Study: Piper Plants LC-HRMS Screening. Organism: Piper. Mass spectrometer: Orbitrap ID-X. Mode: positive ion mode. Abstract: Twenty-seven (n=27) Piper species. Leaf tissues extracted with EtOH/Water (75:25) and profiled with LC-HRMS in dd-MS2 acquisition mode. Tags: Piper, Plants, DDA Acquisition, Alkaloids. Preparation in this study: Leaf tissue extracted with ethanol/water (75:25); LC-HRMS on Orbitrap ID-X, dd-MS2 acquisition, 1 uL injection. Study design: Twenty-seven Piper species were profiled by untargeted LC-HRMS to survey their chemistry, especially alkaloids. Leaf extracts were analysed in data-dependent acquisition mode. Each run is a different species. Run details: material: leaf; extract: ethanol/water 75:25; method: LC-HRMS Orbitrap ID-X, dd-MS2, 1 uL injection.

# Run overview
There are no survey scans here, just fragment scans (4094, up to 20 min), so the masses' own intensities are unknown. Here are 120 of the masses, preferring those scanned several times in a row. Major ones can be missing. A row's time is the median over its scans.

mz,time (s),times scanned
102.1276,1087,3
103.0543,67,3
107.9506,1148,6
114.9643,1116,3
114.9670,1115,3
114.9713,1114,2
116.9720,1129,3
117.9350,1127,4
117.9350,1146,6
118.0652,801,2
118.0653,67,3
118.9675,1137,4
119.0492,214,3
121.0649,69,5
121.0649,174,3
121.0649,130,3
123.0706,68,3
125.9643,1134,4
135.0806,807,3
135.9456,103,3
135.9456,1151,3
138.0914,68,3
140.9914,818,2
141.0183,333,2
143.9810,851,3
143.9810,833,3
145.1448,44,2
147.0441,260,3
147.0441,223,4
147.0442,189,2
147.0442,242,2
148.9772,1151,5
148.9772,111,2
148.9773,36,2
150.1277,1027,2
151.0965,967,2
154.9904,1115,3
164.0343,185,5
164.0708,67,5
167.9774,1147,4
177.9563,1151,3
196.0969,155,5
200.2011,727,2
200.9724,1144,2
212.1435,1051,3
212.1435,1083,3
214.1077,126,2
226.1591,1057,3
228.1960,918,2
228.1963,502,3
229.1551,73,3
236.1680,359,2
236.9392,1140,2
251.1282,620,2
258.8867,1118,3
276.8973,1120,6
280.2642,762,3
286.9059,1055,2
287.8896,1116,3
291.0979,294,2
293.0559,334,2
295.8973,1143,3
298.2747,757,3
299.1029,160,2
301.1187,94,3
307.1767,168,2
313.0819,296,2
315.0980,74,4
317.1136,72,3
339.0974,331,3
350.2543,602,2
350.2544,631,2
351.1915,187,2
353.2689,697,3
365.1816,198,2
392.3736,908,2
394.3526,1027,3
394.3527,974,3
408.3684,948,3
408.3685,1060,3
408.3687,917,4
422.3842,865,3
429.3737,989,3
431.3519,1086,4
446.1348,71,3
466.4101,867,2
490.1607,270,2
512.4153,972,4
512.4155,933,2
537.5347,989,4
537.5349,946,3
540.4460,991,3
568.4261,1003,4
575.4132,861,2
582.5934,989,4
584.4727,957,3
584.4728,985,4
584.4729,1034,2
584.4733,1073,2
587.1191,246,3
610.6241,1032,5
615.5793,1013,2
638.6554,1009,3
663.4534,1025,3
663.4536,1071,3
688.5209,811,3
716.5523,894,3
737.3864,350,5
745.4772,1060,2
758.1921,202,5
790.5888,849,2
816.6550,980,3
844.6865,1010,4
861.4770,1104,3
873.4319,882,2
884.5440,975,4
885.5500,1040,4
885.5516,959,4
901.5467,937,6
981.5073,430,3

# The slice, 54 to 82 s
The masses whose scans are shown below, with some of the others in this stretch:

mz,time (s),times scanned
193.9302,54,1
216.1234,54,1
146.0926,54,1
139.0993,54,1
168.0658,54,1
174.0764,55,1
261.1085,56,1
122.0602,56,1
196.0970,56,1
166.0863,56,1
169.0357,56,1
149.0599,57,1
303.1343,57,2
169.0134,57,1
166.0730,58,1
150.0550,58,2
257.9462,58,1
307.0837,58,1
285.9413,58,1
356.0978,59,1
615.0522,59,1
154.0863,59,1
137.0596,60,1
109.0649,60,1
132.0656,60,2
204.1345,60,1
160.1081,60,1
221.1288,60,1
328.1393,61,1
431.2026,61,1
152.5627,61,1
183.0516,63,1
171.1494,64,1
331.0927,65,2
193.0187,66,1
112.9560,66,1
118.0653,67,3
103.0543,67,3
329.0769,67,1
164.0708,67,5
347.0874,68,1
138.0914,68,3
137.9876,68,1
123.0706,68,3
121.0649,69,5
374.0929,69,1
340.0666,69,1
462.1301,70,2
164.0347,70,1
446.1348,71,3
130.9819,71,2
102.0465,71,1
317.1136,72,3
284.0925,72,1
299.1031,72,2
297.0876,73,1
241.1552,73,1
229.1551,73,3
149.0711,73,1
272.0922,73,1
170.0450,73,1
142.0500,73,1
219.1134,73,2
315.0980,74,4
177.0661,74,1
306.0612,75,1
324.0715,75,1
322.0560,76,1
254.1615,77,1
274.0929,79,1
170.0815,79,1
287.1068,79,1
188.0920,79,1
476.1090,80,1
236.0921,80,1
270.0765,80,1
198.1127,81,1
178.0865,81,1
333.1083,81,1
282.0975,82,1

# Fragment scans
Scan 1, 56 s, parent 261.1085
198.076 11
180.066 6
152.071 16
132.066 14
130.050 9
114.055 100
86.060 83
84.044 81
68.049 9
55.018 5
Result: Level 3: related to the [M+H]+ ion of .gamma.-Glutamyl-L-glutamic Acid, NC(CCC(=O)NC(CCC(=O)O)C(=O)O)C(=O)O, with -O (-15.9949 Da). Likely C10H16N2O6, observed as [M+H]+. Probably one oxygen fewer (a deoxy form); the site is not known. The formula is firmer than the structure.
Annotated peaks: 68.049 C4H6N+; 84.044 C4H6NO+; 86.060 C4H8NO+; 114.055 C5H8NO2+; 130.050 C5H8NO3+; 132.066 C5H10NO3+; 152.071 C8H10NO2+; 180.066 C9H10NO3+; 198.076 C9H12NO4+

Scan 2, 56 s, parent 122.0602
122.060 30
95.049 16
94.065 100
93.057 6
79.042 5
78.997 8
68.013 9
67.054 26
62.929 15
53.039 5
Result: Composition C7H8NO+; not identified further. (p = 1.00).
Annotated peaks: 53.039 C4H5+; 67.054 C5H7+; 68.013 C3H2NO+; 94.065 C6H8N+; 95.049 C6H7O+; 122.060 C7H8NO+ precursor

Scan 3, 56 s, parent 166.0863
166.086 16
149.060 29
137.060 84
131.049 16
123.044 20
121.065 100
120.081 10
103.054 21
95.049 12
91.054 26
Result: Composition C9H12NO2+; not identified further. (p = 1.00). Class: Tetrahydroisoquinolines.
Annotated peaks: 91.054 C7H7+; 95.049 C6H7O+; 103.054 C8H7+; 120.081 C8H10N+; 121.065 C8H9O+; 123.044 C7H7O2+; 131.049 C9H7O+; 137.060 C8H9O2+; 149.060 C9H9O2+; 166.086 C9H12NO2+ precursor

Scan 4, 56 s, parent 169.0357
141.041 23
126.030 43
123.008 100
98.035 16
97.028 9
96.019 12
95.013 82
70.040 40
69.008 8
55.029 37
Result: Composition C5H5N4O3+; not identified further.

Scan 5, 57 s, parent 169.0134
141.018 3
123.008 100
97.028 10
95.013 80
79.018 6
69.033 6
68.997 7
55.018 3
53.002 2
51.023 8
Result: Composition C7H5O5+; not identified further. (p = 1.00).
Annotated peaks: 51.023 C4H3+; 68.997 C3HO2+; 69.033 C4H5O+; 79.018 C5H3O+; 95.013 C5H3O2+; 97.028 C5H5O2+

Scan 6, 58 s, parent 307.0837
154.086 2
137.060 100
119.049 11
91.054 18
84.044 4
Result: Ion formula probably C15H16ClN2O3+. (p = 0.63).
Structure candidates for C15H15ClN2O3 [M+H]+, most likely first: 1-(4-chlorophenyl)-3-[2-(3,4-dihydroxyphenyl)ethyl]urea, O=C(NCCc1ccc(O)c(O)c1)Nc1ccc(Cl)cc1 0.12; none of these 0.88
Annotated peaks: 91.054 C7H7+; 119.049 C8H7O+; 137.060 C8H9O2+

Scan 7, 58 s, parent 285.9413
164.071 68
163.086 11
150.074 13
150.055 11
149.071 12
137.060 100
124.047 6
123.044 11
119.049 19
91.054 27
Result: No formula scored well. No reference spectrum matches.

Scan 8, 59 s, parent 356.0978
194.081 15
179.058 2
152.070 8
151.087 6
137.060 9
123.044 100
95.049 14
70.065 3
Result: Ion formula probably C15H18NO9+. (p = 0.59).
Annotated peaks: 95.049 C6H7O+; 123.044 C7H7O2+; 137.060 C8H9O2+; 152.070 C8H10NO2+; 194.081 C10H12NO3+

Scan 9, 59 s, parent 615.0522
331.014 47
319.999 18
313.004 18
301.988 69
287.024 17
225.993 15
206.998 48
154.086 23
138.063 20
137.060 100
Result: Low-mass fragments fit 154.086 C8H12NO2+, 137.060 C8H9O2+. No formula scored well. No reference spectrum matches.

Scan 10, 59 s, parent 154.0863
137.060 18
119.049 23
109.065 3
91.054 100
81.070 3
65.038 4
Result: Putatively Dopamine (C8H11NO2, [M+H]+): NCCc1ccc(O)c(O)c1. Compound class: Phenols.
Annotated peaks: 65.038 C5H5+; 81.070 C6H9+; 91.054 C7H7+ benzyl/tropylium; 109.065 C7H9O+; 119.049 C8H7O+; 137.060 C8H9O2+

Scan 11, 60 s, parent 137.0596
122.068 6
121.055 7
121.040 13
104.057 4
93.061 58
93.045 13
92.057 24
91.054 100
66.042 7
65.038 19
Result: Comes out with scan 10, and the two masses fit one molecule, C8H11NO2, as [M+H]+ there and [M+H-NH3]+ here. The ion is then C8H9O2+.
Structure candidates for C8H8O2 [M+H]+, most likely first: Phenylacetic acid, O=C(O)Cc1ccccc1 0.11; Benzyl formate, O=COCc1ccccc1 0.04; o-Toluic acid, Cc1ccccc1C(=O)O 0.03; none of these 0.82
Annotated peaks: 65.038 C5H5+; 91.054 C7H7+

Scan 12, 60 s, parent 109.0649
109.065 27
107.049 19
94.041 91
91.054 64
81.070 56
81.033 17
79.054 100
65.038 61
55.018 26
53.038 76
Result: Ion C7H9O+, likely [M+H]+ of C7H8O; structure open. (p = 0.97).
Structure candidates for C7H8O [M+H]+, most likely first: 4-methylcyclohexa-2,5-dien-1-one, CC1C=CC(=O)C=C1 0.08; Cc1cccc(O)c1 0.06; O-Cresol, Cc1ccccc1O 0.05; none of these 0.81
Annotated peaks: 53.038 C4H5+; 55.018 C3H3O+; 65.038 C5H5+; 79.054 C6H7+; 81.033 C5H5O+; 81.070 C6H9+; 91.054 C7H7+; 94.041 C6H6O+•; 109.065 C7H9O+ precursor

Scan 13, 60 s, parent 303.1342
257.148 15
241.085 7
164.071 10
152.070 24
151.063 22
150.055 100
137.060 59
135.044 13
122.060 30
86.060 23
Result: Ion C16H19N2O4+, likely [M+H]+ of C16H18N2O4; structure open. (p = 0.82).
Annotated peaks: 86.060 C4H8NO+; 122.060 C7H8NO+; 135.044 C8H7O2+; 137.060 C8H9O2+; 150.055 C8H8NO2+; 151.063 C8H9NO2+•; 152.070 C8H10NO2+; 164.071 C9H10NO2+; 241.085 C15H13O3+

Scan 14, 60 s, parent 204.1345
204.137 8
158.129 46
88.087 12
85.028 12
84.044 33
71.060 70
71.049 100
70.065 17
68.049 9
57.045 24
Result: Ion C8H18N3O3+, likely [M+H]+ of C8H17N3O3; structure open. (p = 0.96). Class: Hydroxy acids and derivatives.
Structure candidates for C8H17N3O3 [M+H]+, most likely first: CN=C(NC)NCCCC(O)C(=O)O (in silico) 0.19; none of these 0.81
Annotated peaks: 57.045 C2H5N2+; 68.049 C4H6N+; 70.065 C4H8N+; 71.049 C4H7O+; 71.060 C3H7N2+; 84.044 C4H6NO+; 85.028 C4H5O2+; 88.087 C3H10N3+; 158.129 C7H16N3O+

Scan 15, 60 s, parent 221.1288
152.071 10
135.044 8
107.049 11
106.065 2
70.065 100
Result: Composition C12H17N2O2+; not identified further. (p = 0.99).
Annotated peaks: 70.065 C4H8N+; 107.049 C7H7O+; 135.044 C8H7O2+; 152.071 C8H10NO2+

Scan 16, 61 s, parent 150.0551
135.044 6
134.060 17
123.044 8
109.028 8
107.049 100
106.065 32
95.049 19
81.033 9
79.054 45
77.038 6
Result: Composition C8H8NO2+; not identified further. (p = 0.98).
Annotated peaks: 77.038 C6H5+; 79.054 C6H7+; 81.033 C5H5O+; 95.049 C6H7O+; 106.065 C7H8N+; 107.049 C7H7O+; 109.028 C6H5O2+; 123.044 C7H7O2+

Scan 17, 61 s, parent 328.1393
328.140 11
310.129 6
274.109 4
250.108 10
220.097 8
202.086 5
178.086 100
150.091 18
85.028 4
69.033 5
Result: Composition C15H22NO7+; not identified further. (p = 1.00).
Annotated peaks: 69.033 C4H5O+; 85.028 C4H5O2+; 150.091 C9H12NO+; 178.086 C10H12NO2+; 202.086 C12H12NO2+; 220.097 C12H14NO3+; 250.108 C13H16NO4+; 310.129 C15H20NO6+; 328.140 C15H22NO7+ precursor

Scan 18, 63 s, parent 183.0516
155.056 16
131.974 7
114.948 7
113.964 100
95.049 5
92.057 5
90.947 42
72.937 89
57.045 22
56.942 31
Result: Ion formula probably C6H7N4O3+. This spectrum alone may not be enough to confirm it. Much of the strong signal is not assigned to this ion.

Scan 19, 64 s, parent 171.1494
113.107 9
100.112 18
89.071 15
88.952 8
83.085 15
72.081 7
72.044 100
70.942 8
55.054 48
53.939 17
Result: Ion C9H19N2O+, likely [M+H]+ of C9H18N2O; structure open. (p = 0.99).
Structure candidates for C9H18N2O [M+H]+, most likely first: 3-Cyclohexyl-1,1-dimethylurea, CN(C)C(=O)NC1CCCCC1 0.36; none of these 0.64
Annotated peaks: 55.054 C4H7+; 72.044 C3H6NO+; 72.081 C4H10N+; 83.085 C6H11+; 89.071 C3H9N2O+; 100.112 C6H14N+; 113.107 C6H13N2+

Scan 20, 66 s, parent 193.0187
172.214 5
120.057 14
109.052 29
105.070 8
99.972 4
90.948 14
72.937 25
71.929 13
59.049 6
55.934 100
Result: No formula scored well. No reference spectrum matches.

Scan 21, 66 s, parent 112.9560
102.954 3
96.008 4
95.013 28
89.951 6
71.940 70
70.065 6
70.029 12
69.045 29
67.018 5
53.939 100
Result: No formula scored well. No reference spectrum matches.

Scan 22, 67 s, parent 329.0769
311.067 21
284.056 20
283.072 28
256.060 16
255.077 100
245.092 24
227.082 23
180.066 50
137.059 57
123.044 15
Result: Ion C16H13N2O6+, likely [M+H]+ of C16H12N2O6; structure open. (p = 0.82).
Annotated peaks: 123.044 C7H7O2+; 137.059 C8H9O2+; 227.082 C13H11N2O2+; 245.092 C13H13N2O3+; 255.077 C14H11N2O3+; 256.060 C14H10NO4+; 283.072 C15H11N2O4+; 284.056 C15H10NO5+

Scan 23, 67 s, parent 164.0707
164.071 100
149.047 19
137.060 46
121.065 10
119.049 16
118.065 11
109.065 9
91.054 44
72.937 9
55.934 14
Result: Composition C9H10NO2+; not identified further. (p = 0.99).
Annotated peaks: 91.054 C7H7+; 109.065 C7H9O+; 118.065 C8H8N+; 119.049 C8H7O+; 121.065 C8H9O+; 137.060 C8H9O2+; 149.047 C8H7NO2+•; 164.071 C9H10NO2+ precursor

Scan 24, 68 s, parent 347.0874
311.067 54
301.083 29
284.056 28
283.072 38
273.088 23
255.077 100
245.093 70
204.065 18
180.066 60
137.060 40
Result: Ion C16H15N2O7+, likely [M+H]+ of C16H14N2O7; structure open. (p = 0.95).
Annotated peaks: 137.060 C8H9O2+; 180.066 C9H10NO3+; 204.065 C11H10NO3+; 245.093 C13H13N2O3+; 255.077 C14H11N2O3+; 283.072 C15H11N2O4+; 311.067 C16H11N2O5+

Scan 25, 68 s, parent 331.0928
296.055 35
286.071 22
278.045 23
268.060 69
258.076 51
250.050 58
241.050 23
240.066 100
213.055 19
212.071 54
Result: Ion C16H15N2O6+, likely [M+H]+ of C16H14N2O6; structure open. (p = 0.97).
Annotated peaks: 212.071 C13H10NO2+; 213.055 C13H9O3+; 240.066 C14H10NO3+; 241.050 C14H9O4+; 250.050 C15H8NO3+; 258.076 C14H12NO4+; 268.060 C15H10NO4+; 286.071 C15H12NO5+; 296.055 C16H10NO5+

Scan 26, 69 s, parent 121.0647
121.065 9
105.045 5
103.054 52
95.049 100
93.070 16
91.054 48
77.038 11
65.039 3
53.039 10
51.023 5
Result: Composition C8H9O+; not identified further. (p = 1.00).
Annotated peaks: 51.023 C4H3+; 53.039 C4H5+; 77.038 C6H5+; 91.054 C7H7+; 93.070 C7H9+; 95.049 C6H7O+; 103.054 C8H7+; 121.065 C8H9O+ precursor

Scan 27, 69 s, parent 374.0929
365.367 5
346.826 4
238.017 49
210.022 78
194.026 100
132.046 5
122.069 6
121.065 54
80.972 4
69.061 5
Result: Low-mass fragments fit 121.065 C8H9O+. No formula scored well. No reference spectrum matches.

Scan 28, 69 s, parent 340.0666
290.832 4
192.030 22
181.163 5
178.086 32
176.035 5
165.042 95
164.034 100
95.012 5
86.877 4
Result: Ion formula probably C14H14NO9+. (p = 0.58).
Annotated peaks: 95.012 C5H3O2+; 164.034 C8H6NO3+; 165.042 C8H7NO3+•; 176.035 C9H6NO3+; 178.086 C10H12NO2+; 192.030 C9H6NO4+

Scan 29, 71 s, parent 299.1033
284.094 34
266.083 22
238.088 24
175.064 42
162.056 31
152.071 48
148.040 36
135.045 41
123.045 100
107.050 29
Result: Ion formula probably C16H15N2O4+. Another ion of the same compound would help confirm this.

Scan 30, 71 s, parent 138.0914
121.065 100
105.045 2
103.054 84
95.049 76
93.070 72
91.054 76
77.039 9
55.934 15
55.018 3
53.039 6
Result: Composition C8H12NO+; not identified further. (p = 1.00). Class: Benzene and substituted derivatives.
Annotated peaks: 53.039 C4H5+; 77.039 C6H5+; 91.054 C7H7+; 93.070 C7H9+; 95.049 C6H7O+; 103.054 C8H7+; 121.065 C8H9O+

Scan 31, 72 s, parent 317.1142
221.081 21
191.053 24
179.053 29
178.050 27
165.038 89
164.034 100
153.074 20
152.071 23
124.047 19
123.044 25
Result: Ion formula probably C16H17N2O5+. A better scan would help confirm this. (p = 0.80).
Annotated peaks: 123.044 C7H7O2+; 152.071 C8H10NO2+; 164.034 C8H6NO3+; 178.050 C9H8NO3+; 221.081 C12H13O4+

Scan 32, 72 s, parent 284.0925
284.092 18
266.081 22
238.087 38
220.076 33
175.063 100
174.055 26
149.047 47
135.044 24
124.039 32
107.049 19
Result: Composition C16H14NO4+; not identified further. (p = 0.97).
Annotated peaks: 107.049 C7H7O+; 124.039 C6H6NO2+; 135.044 C8H7O2+; 149.047 C8H7NO2+•; 174.055 C10H8NO2+; 175.063 C10H9NO2+•; 220.076 C15H10NO+; 238.087 C15H12NO2+; 266.081 C16H12NO3+; 284.092 C16H14NO4+ precursor

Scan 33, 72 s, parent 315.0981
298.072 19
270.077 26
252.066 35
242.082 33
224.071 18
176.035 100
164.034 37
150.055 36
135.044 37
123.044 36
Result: Ion C16H15N2O5+, likely [M+H]+ of C16H14N2O5; structure open. (p = 0.76).
Annotated peaks: 123.044 C7H7O2+; 135.044 C8H7O2+; 150.055 C8H8NO2+; 164.034 C8H6NO3+; 176.035 C9H6NO3+; 242.082 C14H12NO3+

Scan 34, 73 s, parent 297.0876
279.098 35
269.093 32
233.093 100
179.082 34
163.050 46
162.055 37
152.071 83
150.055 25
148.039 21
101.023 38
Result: Elutes with scan 33, and the two masses fit one molecule, C16H14N2O5, as [M+H]+ there and [M+H-H2O]+ here. So this ion is probably C16H13N2O4+.

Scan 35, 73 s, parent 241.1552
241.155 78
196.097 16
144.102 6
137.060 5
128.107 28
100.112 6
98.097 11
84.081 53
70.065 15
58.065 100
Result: Composition C12H21N2O3+; not identified further. (p = 1.00). Class: Carboxylic acids and derivatives.
Annotated peaks: 58.065 C3H8N+; 70.065 C4H8N+; 84.081 C5H10N+; 98.097 C6H12N+; 100.112 C6H14N+; 128.107 C7H14NO+; 137.060 C8H9O2+; 144.102 C7H14NO2+; 196.097 C10H14NO3+; 241.155 C12H21N2O3+ precursor

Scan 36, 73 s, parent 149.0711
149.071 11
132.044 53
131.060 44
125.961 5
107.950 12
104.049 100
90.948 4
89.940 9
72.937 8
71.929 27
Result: Composition C8H9N2O+; not identified further. (p = 0.94).
Annotated peaks: 104.049 C7H6N+; 131.060 C8H7N2+; 132.044 C8H6NO+; 149.071 C8H9N2O+ precursor

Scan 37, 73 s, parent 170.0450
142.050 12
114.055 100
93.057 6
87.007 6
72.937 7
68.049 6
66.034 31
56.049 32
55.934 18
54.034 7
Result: Composition C7H8NO4+; not identified further. (p = 0.97).
Annotated peaks: 54.034 C3H4N+; 56.049 C3H6N+; 66.034 C4H4N+; 68.049 C4H6N+; 87.007 C3H3O3+; 114.055 C5H8NO2+; 142.050 C6H8NO3+

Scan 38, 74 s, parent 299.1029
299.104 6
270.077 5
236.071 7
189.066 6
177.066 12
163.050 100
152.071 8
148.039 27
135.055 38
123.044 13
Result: Ion formula probably C16H15N2O4+. (p = 0.66).
Annotated peaks: 123.044 C7H7O2+; 135.055 C7H7N2O+; 148.039 C8H6NO2+; 152.071 C8H10NO2+; 163.050 C8H7N2O2+; 177.066 C9H9N2O2+; 189.066 C10H9N2O2+; 236.071 C15H10NO2+; 270.077 C15H12NO4+; 299.104 C16H15N2O4+ precursor

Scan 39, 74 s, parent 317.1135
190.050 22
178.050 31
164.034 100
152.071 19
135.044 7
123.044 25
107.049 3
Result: Ion formula probably C16H17N2O5+. (p = 0.83).
Annotated peaks: 123.044 C7H7O2+; 135.044 C8H7O2+; 152.071 C8H10NO2+; 164.034 C8H6NO3+; 178.050 C9H8NO3+; 190.050 C10H8NO3+

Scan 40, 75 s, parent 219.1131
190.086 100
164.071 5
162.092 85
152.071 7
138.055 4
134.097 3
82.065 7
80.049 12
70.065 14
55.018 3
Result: Ion C12H15N2O2+, likely [M+H]+ of C12H14N2O2; structure open. (p = 0.91).
Annotated peaks: 70.065 C4H8N+; 80.049 C5H6N+; 82.065 C5H8N+; 152.071 C8H10NO2+; 162.092 C10H12NO+; 164.071 C9H10NO2+; 190.086 C11H12NO2+

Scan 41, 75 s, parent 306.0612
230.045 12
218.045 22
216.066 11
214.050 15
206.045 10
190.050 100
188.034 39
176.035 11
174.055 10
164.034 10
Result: Ion formula probably C14H12NO7+. (p = 0.54).
Annotated peaks: 164.034 C8H6NO3+; 174.055 C10H8NO2+; 176.035 C9H6NO3+; 188.034 C10H6NO3+; 190.050 C10H8NO3+; 206.045 C10H8NO4+; 214.050 C12H8NO3+; 216.066 C12H10NO3+; 218.045 C11H8NO4+; 230.045 C12H8NO4+

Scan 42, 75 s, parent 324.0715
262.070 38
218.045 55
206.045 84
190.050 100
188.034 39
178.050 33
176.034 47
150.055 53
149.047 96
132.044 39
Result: Ion C14H14NO8+, likely [M+H]+ of C14H13NO8; structure open. (p = 0.73).
Annotated peaks: 132.044 C8H6NO+; 149.047 C8H7NO2+•; 150.055 C8H8NO2+; 176.034 C9H6NO3+; 178.050 C9H8NO3+; 188.034 C10H6NO3+; 190.050 C10H8NO3+; 206.045 C10H8NO4+; 218.045 C11H8NO4+; 262.070 C13H12NO5+

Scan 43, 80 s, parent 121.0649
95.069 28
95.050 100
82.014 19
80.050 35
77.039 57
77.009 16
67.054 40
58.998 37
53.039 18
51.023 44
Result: Composition C8H9O+; not identified further. (p = 1.00).
Annotated peaks: 51.023 C4H3+; 53.039 C4H5+; 67.054 C5H7+; 77.039 C6H5+; 95.050 C6H7O+

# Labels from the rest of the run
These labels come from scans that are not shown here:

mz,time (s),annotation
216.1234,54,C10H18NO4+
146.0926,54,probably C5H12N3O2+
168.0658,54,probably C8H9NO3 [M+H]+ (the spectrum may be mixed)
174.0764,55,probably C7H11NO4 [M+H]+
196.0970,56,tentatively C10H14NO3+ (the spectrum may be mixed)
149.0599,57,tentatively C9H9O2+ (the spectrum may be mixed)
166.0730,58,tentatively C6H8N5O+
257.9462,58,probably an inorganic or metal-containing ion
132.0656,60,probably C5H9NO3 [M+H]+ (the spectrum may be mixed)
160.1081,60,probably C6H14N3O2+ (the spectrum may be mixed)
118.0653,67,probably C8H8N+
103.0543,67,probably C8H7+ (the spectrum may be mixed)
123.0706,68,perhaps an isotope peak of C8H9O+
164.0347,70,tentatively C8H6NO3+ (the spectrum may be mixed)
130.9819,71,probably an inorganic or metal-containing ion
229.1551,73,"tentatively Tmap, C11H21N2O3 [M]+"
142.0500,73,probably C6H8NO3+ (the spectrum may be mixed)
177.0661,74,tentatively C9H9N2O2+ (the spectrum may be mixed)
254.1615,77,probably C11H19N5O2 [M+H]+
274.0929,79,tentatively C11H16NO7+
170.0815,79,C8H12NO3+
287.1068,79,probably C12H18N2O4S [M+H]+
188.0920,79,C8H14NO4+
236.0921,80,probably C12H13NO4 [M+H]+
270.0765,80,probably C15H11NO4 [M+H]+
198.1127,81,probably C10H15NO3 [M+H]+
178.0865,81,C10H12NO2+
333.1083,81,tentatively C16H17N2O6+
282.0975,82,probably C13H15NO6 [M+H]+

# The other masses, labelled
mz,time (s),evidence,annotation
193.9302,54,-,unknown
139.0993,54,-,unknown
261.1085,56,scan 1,probably C10H16N2O6 [M+H]+
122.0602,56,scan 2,C7H8NO+
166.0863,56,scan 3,C9H12NO2+
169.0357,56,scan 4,probably C5H5N4O3+
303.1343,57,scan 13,probably C16H18N2O4 [M+H]+
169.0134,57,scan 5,C7H5O5+
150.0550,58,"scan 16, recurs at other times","C8H8NO2+ (perhaps background, or a peak's tail)"
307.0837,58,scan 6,tentatively C15H16ClN2O3+
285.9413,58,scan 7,unknown
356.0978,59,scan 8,tentatively C15H18NO9+
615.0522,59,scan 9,unknown
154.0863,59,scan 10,"putatively Dopamine, C8H11NO2 [M+H]+"
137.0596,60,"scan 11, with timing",probably [M+H-NH3]+ of the molecule that gives 154.0863 (putatively Dopamine)
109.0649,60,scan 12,probably C7H8O [M+H]+
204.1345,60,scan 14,probably C8H17N3O3 [M+H]+
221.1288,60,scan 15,C12H17N2O2+
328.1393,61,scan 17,C15H22NO7+
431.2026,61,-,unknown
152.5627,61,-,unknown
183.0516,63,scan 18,tentatively C6H7N4O3+ (the spectrum may be mixed)
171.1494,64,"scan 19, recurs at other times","probably C9H18N2O [M+H]+ (perhaps background, or a peak's tail)"
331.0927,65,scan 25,probably C16H14N2O6 [M+H]+
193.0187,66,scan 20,unknown
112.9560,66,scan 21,unknown
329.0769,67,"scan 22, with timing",probably [M+H-H2O]+ of the molecule that gives 347.0874 (C16H14N2O7)
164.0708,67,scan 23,C9H10NO2+
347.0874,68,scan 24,probably C16H14N2O7 [M+H]+
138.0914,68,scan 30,C8H12NO+
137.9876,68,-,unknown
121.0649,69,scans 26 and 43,C8H9O+
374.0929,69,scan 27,unknown
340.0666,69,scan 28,tentatively C14H14NO9+
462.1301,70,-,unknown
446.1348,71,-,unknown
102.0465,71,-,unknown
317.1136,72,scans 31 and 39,tentatively C16H17N2O5+
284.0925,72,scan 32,C16H14NO4+
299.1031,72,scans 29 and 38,tentatively C16H15N2O4+
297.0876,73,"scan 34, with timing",probably [M+H-H2O]+ of the molecule that gives 315.0980 (C16H14N2O5)
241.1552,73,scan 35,C12H21N2O3+
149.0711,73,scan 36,C8H9N2O+
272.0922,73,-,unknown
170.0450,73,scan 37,C7H8NO4+
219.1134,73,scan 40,probably C12H14N2O2 [M+H]+
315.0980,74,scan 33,probably C16H14N2O5 [M+H]+
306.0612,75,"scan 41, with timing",probably [M+H-H2O]+ of the molecule that gives 324.0715 (C14H13NO8)
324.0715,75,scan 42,probably C14H13NO8 [M+H]+
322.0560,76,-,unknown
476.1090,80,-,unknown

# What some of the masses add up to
- At 59 s, 2 masses probably come from one molecule, putatively Dopamine (C8H11NO2): 154.0863 [M+H]+ and 137.0596 [M+H-NH3]+.
- At 68 s, 2 masses probably come from one molecule, C16H14N2O7: 347.0874 [M+H]+ and 329.0769 [M+H-H2O]+.
- At 74 s, 2 masses probably come from one molecule, C16H14N2O5: 315.0980 [M+H]+ and 297.0876 [M+H-H2O]+.
- At 75 s, 2 masses probably come from one molecule, C14H13NO8: 324.0715 [M+H]+ and 306.0612 [M+H-H2O]+.